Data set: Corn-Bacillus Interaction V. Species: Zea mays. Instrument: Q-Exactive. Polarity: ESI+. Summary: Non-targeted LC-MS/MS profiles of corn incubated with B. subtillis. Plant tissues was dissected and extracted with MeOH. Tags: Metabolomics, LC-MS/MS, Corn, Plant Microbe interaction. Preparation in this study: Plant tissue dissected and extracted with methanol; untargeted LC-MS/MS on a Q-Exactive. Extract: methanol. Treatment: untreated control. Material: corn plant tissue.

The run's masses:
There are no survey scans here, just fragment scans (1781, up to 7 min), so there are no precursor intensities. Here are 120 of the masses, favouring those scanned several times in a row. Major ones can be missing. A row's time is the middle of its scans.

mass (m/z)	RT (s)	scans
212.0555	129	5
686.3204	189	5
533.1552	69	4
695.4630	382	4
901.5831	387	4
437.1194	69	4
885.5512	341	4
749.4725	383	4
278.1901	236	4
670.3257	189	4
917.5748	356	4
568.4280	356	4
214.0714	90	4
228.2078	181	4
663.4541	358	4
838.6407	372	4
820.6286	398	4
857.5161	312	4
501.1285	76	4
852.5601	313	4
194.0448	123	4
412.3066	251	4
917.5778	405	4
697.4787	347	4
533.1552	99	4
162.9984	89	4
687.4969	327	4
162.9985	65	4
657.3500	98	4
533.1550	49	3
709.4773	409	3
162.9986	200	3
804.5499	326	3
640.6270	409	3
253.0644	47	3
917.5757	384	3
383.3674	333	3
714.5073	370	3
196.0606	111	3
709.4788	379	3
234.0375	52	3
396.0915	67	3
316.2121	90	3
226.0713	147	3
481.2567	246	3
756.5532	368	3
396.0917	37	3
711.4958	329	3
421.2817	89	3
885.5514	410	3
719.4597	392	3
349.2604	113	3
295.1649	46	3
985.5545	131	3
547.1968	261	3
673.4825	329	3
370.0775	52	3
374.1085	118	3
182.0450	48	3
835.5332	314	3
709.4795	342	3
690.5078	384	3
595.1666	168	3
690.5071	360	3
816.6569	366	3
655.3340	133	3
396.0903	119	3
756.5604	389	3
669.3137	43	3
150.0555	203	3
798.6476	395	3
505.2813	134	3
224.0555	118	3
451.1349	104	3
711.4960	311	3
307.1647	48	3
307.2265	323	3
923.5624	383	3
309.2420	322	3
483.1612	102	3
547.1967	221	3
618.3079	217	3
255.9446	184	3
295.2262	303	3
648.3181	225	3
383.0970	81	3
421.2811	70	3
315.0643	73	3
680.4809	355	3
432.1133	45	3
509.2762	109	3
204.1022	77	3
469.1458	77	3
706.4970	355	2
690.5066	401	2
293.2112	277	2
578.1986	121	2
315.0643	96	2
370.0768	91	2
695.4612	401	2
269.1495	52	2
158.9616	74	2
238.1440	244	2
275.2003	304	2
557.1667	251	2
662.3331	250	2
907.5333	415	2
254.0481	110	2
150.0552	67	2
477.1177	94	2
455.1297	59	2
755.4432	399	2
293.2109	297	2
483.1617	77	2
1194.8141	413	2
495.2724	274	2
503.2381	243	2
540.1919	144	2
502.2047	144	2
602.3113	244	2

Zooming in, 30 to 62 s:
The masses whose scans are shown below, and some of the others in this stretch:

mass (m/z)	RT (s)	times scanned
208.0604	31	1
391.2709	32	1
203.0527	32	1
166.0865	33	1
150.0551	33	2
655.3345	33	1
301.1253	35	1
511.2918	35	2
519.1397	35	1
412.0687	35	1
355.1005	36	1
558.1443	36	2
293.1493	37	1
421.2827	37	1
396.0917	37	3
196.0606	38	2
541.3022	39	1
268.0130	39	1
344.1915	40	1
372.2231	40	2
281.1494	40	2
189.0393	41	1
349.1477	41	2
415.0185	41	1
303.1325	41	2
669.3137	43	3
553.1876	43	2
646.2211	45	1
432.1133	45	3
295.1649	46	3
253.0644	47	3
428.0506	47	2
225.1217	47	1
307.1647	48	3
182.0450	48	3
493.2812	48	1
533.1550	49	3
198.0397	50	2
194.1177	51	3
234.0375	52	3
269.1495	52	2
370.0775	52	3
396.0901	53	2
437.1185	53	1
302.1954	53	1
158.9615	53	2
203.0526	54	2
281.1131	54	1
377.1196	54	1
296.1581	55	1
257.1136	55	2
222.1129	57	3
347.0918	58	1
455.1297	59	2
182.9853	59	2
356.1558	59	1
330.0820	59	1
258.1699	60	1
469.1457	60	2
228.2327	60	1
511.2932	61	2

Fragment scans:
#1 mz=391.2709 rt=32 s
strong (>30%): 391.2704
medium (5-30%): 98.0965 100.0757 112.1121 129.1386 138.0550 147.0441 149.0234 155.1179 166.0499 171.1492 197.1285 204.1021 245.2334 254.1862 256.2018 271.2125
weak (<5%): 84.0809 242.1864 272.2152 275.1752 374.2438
Ion formula probably C21H35N4O3+. Confidence 0.56.
Annotated peaks:
84.0809: C5H10N+
98.0965: C6H12N+
100.0757: C5H10NO+
112.1121: C7H14N+
129.1386: C7H17N2+
138.0550: C7H8NO2+
147.0441: C9H7O2+
149.0234: C8H5O3+
155.1179: C8H15N2O+
166.0499: C8H8NO3+
171.1492: C9H19N2O+
197.1285: C10H17N2O2+
204.1021: C12H14NO2+
242.1864: C12H24N3O2+
245.2334: C12H29N4O+
254.1862: C13H24N3O2+
256.2018: C13H26N3O2+
271.2125: C13H27N4O2+
275.1752: C16H23N2O2+
374.2438: C21H32N3O3+
391.2704: C21H35N4O3+ (precursor)

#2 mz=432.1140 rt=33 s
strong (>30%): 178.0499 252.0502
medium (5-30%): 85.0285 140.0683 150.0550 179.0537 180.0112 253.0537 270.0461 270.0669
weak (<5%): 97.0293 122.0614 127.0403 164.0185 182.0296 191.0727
Likely formula C17H21NO12 ([M+H]+, ion C17H22NO12+). Confidence 0.87. Class: Organooxygen compounds.
Annotated peaks:
85.0285: C4H5O2+
97.0293: C5H5O2+
150.0550: C8H8NO2+
164.0185: C4H6NO6+
178.0499: C9H8NO3+
182.0296: C4H8NO7+
252.0502: C11H10NO6+
270.0461: C7H12NO10+

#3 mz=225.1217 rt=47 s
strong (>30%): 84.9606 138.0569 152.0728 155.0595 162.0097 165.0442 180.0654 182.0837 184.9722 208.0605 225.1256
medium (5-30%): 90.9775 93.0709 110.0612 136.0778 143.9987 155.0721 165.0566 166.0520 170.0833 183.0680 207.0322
Ion formula probably C9H18N2NaO3+. Another ion of the same compound would help confirm this. Much of the strong signal is not assigned to this ion.

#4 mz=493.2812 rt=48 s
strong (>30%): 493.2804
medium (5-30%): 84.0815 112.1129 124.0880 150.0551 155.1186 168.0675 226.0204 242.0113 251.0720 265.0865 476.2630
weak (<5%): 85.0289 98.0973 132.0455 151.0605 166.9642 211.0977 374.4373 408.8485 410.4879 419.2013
Ion formula probably C28H37N4O4+. This scan alone may not settle the call. Confidence 0.70.
Annotated peaks:
84.0815: C5H10N+
85.0289: C4H5O2+
98.0973: C6H12N+
112.1129: C7H14N+
150.0551: C8H8NO2+
155.1186: C8H15N2O+
168.0675: C11H8N2+•
265.0865: C17H13O3+
493.2804: C28H37N4O4+ (precursor)
Possible structures for C28H36N4O4 [M+H]+ (probability):
O=C1C2c3cc(ccc3OC2c2ccc(O)cc2)C2CC(O)=NCCCN1CCCCNCCCN2 (22%)
O=C1CC2NCCCNCCCCN(CCCN1)C(=O)C=Cc1ccc(O)c(c1)Oc1ccc2cc1 (3%)
O=C1CC2NCCCNCCCCN(CCCN1)C(=O)C1c3c(cccc32)OC1c1ccc(O)cc1 (3%)
other (72%)

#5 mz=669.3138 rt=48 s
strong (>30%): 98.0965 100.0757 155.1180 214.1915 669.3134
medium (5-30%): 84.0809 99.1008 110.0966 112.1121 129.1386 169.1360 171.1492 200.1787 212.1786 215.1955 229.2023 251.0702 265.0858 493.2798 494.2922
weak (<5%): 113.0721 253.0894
Likely formula C34H44N4O10 ([M+H]+, ion C34H45N4O10+). Confidence 0.75.
Annotated peaks:
84.0809: C5H10N+
98.0965: C6H12N+
100.0757: C5H10NO+
110.0966: C7H12N+
112.1121: C7H14N+
129.1386: C7H17N2+
155.1180: C8H15N2O+
171.1492: C9H19N2O+
214.1915: C11H24N3O+
229.2023: C11H25N4O+
251.0702: C16H11O3+
265.0858: C17H13O3+
494.2922: C30H40NO5+
669.3134: C34H45N4O10+ (precursor)

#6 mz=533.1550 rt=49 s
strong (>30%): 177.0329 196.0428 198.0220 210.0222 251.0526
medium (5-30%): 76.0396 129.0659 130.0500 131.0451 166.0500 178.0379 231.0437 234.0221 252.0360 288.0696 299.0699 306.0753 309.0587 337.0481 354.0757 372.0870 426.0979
Likely formula C20H28N4O11S ([M+H]+, ion C20H29N4O11S+). Confidence 0.81. Class: Carboxylic acids and derivatives.
Annotated peaks:
76.0396: C2H6NO2+
129.0659: C5H9N2O2+
130.0500: C5H8NO3+
131.0451: C4H7N2O3+
166.0500: C8H8NO3+
196.0428: C9H10NO2S+
198.0220: C8H8NO3S+
210.0222: C9H8NO3S+
234.0221: C11H8NO3S+
252.0360: C7H10NO9+
288.0696: C15H14NO3S+
299.0699: C12H15N2O5S+
337.0481: C14H13N2O6S+
354.0757: C14H16N3O6S+
372.0870: C14H18N3O7S+
426.0979: C17H20N3O8S+

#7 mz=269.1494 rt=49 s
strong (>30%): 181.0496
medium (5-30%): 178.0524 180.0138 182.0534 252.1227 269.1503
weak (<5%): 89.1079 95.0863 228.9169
Ion formula probably C13H21N2O4+. Another ion of the same compound would help confirm this. Confidence 0.53.
Annotated peaks:
181.0496: C9H9O4+
252.1227: C13H18NO4+
269.1503: C13H21N2O4+ (precursor)

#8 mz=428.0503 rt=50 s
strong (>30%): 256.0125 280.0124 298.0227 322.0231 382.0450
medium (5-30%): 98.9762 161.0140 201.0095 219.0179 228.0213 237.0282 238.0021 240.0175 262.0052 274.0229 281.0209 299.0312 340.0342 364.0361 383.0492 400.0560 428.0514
Likely metal adduct ion. Confidence 0.63.

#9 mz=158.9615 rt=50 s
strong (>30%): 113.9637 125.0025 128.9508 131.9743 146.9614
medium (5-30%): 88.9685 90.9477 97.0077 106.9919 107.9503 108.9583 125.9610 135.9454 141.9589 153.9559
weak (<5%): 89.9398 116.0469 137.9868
Likely salt cluster ion. Confidence 0.80.

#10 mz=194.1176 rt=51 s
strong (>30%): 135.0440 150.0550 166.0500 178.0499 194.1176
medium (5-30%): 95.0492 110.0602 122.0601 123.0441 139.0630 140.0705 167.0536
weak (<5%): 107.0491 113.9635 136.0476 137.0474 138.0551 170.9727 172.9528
Ion formula C11H16NO2+; adduct and structure open. This scan alone may not settle the call.

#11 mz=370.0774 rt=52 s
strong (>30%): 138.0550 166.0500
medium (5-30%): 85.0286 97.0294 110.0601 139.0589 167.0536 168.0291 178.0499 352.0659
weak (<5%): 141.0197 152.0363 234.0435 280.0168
Likely formula C15H15NO10 ([M+H]+, ion C15H16NO10+). Confidence 0.76.
Annotated peaks:
85.0286: C4H5O2+
97.0294: C5H5O2+
110.0601: C6H8NO+
138.0550: C7H8NO2+
166.0500: C8H8NO3+
168.0291: C7H6NO4+
178.0499: C9H8NO3+
352.0659: C15H14NO9+

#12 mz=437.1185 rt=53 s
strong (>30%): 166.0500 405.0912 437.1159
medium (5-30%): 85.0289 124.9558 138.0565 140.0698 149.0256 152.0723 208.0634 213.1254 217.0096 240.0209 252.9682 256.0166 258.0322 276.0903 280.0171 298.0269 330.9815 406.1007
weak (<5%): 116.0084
Precursor loses CH4O to 405.0912. Small ions: 85.0289 C4H5O2+. No confident formula. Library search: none.

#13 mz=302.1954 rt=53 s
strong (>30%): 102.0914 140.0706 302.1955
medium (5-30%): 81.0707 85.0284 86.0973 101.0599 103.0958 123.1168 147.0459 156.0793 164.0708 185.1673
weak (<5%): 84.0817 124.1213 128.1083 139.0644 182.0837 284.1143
[M+H]+ of C15H27NO5; best candidate, uncertain: CC1(C)CC(OC(=O)CCC(=O)O)CC(C)(C)N1CCO. Confidence 0.58.
Annotated peaks:
81.0707: C6H9+
84.0817: C5H10N+
85.0284: C4H5O2+
86.0973: C5H12N+
101.0599: C5H9O2+
102.0914: C5H12NO+
123.1168: C9H15+
140.0706: C7H10NO2+
164.0708: C9H10NO2+
302.1955: C15H28NO5+ (precursor)
Possible structures for C15H27NO5 [M+H]+ (probability):
CC1(C)CC(OC(=O)CCC(=O)O)CC(C)(C)N1CCO (58%)
CC1(C)CC(O)CC(C)(C)N1CCOC(=O)CCC(=O)O (5%)
CCON1C(C)(C)CC(OC(=O)CCC(=O)O)CC1(C)C (4%)
CC(O)N1C(C)(C)CC(OC(=O)CCC(=O)O)CC1(C)C (3%)
other (30%)

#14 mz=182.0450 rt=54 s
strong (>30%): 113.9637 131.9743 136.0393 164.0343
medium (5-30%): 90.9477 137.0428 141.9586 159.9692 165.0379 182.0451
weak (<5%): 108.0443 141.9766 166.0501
Ion formula C8H8NO4+; adduct and structure open. Much of the strong signal is not assigned to this ion.

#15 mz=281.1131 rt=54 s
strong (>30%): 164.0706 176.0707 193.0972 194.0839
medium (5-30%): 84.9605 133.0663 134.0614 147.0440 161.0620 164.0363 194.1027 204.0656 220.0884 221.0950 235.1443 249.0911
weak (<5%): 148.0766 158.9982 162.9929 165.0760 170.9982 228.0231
Ion formula probably C13H17N2O5+. Confidence 0.61.
Annotated peaks:
147.0440: C9H7O2+
148.0766: C9H10NO+
164.0706: C9H10NO2+
176.0707: C10H10NO2+
193.0972: C10H13N2O2+
204.0656: C11H10NO3+

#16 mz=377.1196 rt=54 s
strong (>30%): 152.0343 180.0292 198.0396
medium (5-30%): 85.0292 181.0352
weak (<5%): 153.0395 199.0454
Likely formula C14H17NO10 ([M+NH4]+, ion C14H21N2O10+). Confidence 0.91.
Annotated peaks:
85.0292: C4H5O2+
152.0343: C7H6NO3+
180.0292: C8H6NO4+
198.0396: C8H8NO5+
Possible structures for C14H17NO10 [M+NH4]+ (probability):
TRIBOA-glucoside, O=C1C(OC2OC(CO)C(O)C(O)C2O)Oc2cc(O)ccc2N1O (38%)
Triglochinin, N#CC(OC1OC(CO)C(O)C(O)C1O)=C(C=CC(=O)O)CC(=O)O (3%)
other (59%)

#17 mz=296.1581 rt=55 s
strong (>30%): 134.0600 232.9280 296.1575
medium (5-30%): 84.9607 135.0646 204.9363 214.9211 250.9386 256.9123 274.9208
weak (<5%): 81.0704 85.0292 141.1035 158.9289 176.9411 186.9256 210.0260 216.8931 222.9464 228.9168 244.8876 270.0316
Ion formula C12H23N3NaO4+; adduct and structure open. Another ion of the same compound would help confirm this.

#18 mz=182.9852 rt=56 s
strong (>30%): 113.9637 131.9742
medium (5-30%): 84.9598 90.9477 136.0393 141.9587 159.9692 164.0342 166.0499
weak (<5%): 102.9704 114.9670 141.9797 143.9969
Likely inorganic or metal-containing ion. Confidence 0.80.

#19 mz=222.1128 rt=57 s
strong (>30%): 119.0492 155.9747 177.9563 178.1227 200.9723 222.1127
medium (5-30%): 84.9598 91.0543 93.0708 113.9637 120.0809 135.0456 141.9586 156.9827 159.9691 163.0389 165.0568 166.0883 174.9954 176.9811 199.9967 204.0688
Ion formula C12H16NO3+; adduct and structure open.

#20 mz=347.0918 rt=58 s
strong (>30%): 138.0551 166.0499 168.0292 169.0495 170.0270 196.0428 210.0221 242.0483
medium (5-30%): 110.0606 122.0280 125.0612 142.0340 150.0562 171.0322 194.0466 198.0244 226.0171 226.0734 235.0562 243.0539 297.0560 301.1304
Likely formula C13H18N2O7S ([M+H]+, ion C13H19N2O7S+). This scan alone may not settle the call. Confidence 0.77.
Annotated peaks:
110.0606: C6H8NO+
122.0280: C3H8NO2S+
138.0551: C7H8NO2+
142.0340: C2H8NO6+
166.0499: C8H8NO3+
168.0292: C7H6NO4+
169.0495: C8H9O4+
170.0270: C7H8NO2S+
196.0428: C9H10NO2S+
198.0244: C11H6N2S+•
210.0221: C9H8NO3S+
226.0171: C9H8NO4S+
226.0734: C7H16NO5S+
235.0562: C7H11N2O7+
242.0483: C10H12NO4S+

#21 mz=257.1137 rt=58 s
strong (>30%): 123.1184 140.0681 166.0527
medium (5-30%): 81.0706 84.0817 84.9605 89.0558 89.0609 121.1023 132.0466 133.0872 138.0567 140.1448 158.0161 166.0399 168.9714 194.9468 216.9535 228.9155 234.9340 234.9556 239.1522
Ion formula probably C11H17N2O5+. This scan alone may not settle the call. Much of the strong signal is not assigned to this ion.

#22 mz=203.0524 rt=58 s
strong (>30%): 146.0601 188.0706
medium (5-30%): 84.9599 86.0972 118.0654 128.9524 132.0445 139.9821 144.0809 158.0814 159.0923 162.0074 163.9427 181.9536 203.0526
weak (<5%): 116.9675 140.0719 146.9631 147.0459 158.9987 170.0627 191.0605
Likely calcium adduct ion: CaC6H15N2OS+. Confidence 0.60.

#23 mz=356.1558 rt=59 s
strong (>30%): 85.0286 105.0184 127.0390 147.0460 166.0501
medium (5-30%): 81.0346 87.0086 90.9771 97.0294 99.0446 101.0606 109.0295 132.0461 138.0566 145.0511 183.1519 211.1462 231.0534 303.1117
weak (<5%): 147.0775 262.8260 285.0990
Ion formula probably C13H26NO10+. Another ion of the same compound would help confirm this. Confidence 0.78.
Annotated peaks:
85.0286: C4H5O2+
87.0086: C3H3O3+
97.0294: C5H5O2+
99.0446: C5H7O2+
101.0606: C5H9O2+
105.0184: C3H5O4+
127.0390: C6H7O3+
166.0501: C8H8NO3+

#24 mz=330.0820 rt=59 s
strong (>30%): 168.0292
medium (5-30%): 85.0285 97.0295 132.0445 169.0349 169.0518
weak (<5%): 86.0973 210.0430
Ion formula probably C13H16NO9+. Confidence 0.65.
Annotated peaks:
85.0285: C4H5O2+
132.0445: C8H6NO+
168.0292: C7H6NO4+

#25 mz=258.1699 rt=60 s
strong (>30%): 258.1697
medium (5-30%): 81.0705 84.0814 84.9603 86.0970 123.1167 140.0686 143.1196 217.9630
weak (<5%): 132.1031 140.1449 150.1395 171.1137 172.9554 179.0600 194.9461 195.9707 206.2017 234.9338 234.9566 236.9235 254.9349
Ion formula C13H24NO4+; adduct and structure open. This scan alone may not settle the call.

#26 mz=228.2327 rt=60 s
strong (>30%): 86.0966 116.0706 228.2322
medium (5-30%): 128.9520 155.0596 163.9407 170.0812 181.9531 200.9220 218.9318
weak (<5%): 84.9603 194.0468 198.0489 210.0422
Likely inorganic or metal-containing ion. This scan alone may not settle the call. Confidence 0.78.

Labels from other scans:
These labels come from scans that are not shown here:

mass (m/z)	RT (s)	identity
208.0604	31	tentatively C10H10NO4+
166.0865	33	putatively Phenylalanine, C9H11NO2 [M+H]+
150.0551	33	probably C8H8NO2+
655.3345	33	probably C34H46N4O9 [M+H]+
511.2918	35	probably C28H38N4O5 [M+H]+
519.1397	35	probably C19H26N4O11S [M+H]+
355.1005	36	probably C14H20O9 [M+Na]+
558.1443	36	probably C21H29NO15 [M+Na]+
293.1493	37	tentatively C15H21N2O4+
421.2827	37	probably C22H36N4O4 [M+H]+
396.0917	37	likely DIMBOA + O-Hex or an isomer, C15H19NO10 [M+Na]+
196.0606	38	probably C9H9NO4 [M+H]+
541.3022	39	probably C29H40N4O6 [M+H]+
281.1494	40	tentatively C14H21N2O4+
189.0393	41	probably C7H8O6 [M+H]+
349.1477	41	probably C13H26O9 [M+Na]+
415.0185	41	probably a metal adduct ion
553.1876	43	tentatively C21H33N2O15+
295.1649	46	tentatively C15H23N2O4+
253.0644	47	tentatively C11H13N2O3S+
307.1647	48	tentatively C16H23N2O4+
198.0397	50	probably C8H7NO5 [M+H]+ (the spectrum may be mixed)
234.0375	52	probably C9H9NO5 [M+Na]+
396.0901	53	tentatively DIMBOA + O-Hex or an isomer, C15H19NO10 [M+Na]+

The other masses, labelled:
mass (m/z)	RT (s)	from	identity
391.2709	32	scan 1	tentatively C21H35N4O3+
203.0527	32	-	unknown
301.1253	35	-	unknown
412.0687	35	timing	probably [M+K]+ of the molecule that gives 396.0917 (likely DIMBOA + O-Hex or an isomer)
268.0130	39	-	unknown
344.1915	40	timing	probably [M+NH4]+ of the molecule that gives 349.1477 (C13H26O9)
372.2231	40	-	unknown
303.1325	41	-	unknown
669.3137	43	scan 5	probably C34H44N4O10 [M+H]+
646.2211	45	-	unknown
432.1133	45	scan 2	probably C17H21NO12 [M+H]+
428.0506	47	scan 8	probably a metal adduct ion
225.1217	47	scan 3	tentatively C9H18N2NaO3+ (the spectrum may be mixed)
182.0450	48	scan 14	probably C8H8NO4+ (the spectrum may be mixed)
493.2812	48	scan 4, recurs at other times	tentatively C28H37N4O4+ (perhaps background, or a peak's tail)
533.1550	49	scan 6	probably C20H28N4O11S [M+H]+
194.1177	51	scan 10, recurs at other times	probably C11H16NO2+ (perhaps background, or a peak's tail)
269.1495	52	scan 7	tentatively C13H21N2O4+
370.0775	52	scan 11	probably C15H15NO10 [M+H]+
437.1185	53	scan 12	unknown
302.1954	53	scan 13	tentatively CC1(C)CC(OC(=O)CCC(=O)O)CC(C)(C)N1CCO, C15H27NO5 [M+H]+, usually a lab contaminant
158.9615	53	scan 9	probably a salt cluster ion
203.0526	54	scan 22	probably a calcium adduct ion
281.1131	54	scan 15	tentatively C13H17N2O5+
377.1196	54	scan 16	probably C14H17NO10 [M+NH4]+
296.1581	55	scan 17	probably C12H23N3NaO4+
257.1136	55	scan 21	tentatively C11H17N2O5+ (the spectrum may be mixed)
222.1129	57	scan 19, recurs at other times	probably C12H16NO3+ (perhaps background, or a peak's tail)
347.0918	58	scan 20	probably C13H18N2O7S [M+H]+
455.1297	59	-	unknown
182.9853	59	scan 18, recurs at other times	probably an inorganic or metal-containing ion (perhaps background, or a peak's tail)
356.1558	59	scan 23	tentatively C13H26NO10+
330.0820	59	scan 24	tentatively C13H16NO9+
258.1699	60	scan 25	probably C13H24NO4+
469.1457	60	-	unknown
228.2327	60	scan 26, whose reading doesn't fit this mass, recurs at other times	unknown (perhaps background, or a peak's tail)
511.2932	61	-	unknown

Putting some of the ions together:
- At 37 s, 2 masses probably come from one molecule, likely DIMBOA + O-Hex or an isomer (C15H19NO10): 396.0917 [M+Na]+ and 412.0687 [M+K]+.
- At 41 s, 2 masses probably come from one molecule, C13H26O9: 349.1477 [M+Na]+ and 344.1915 [M+NH4]+.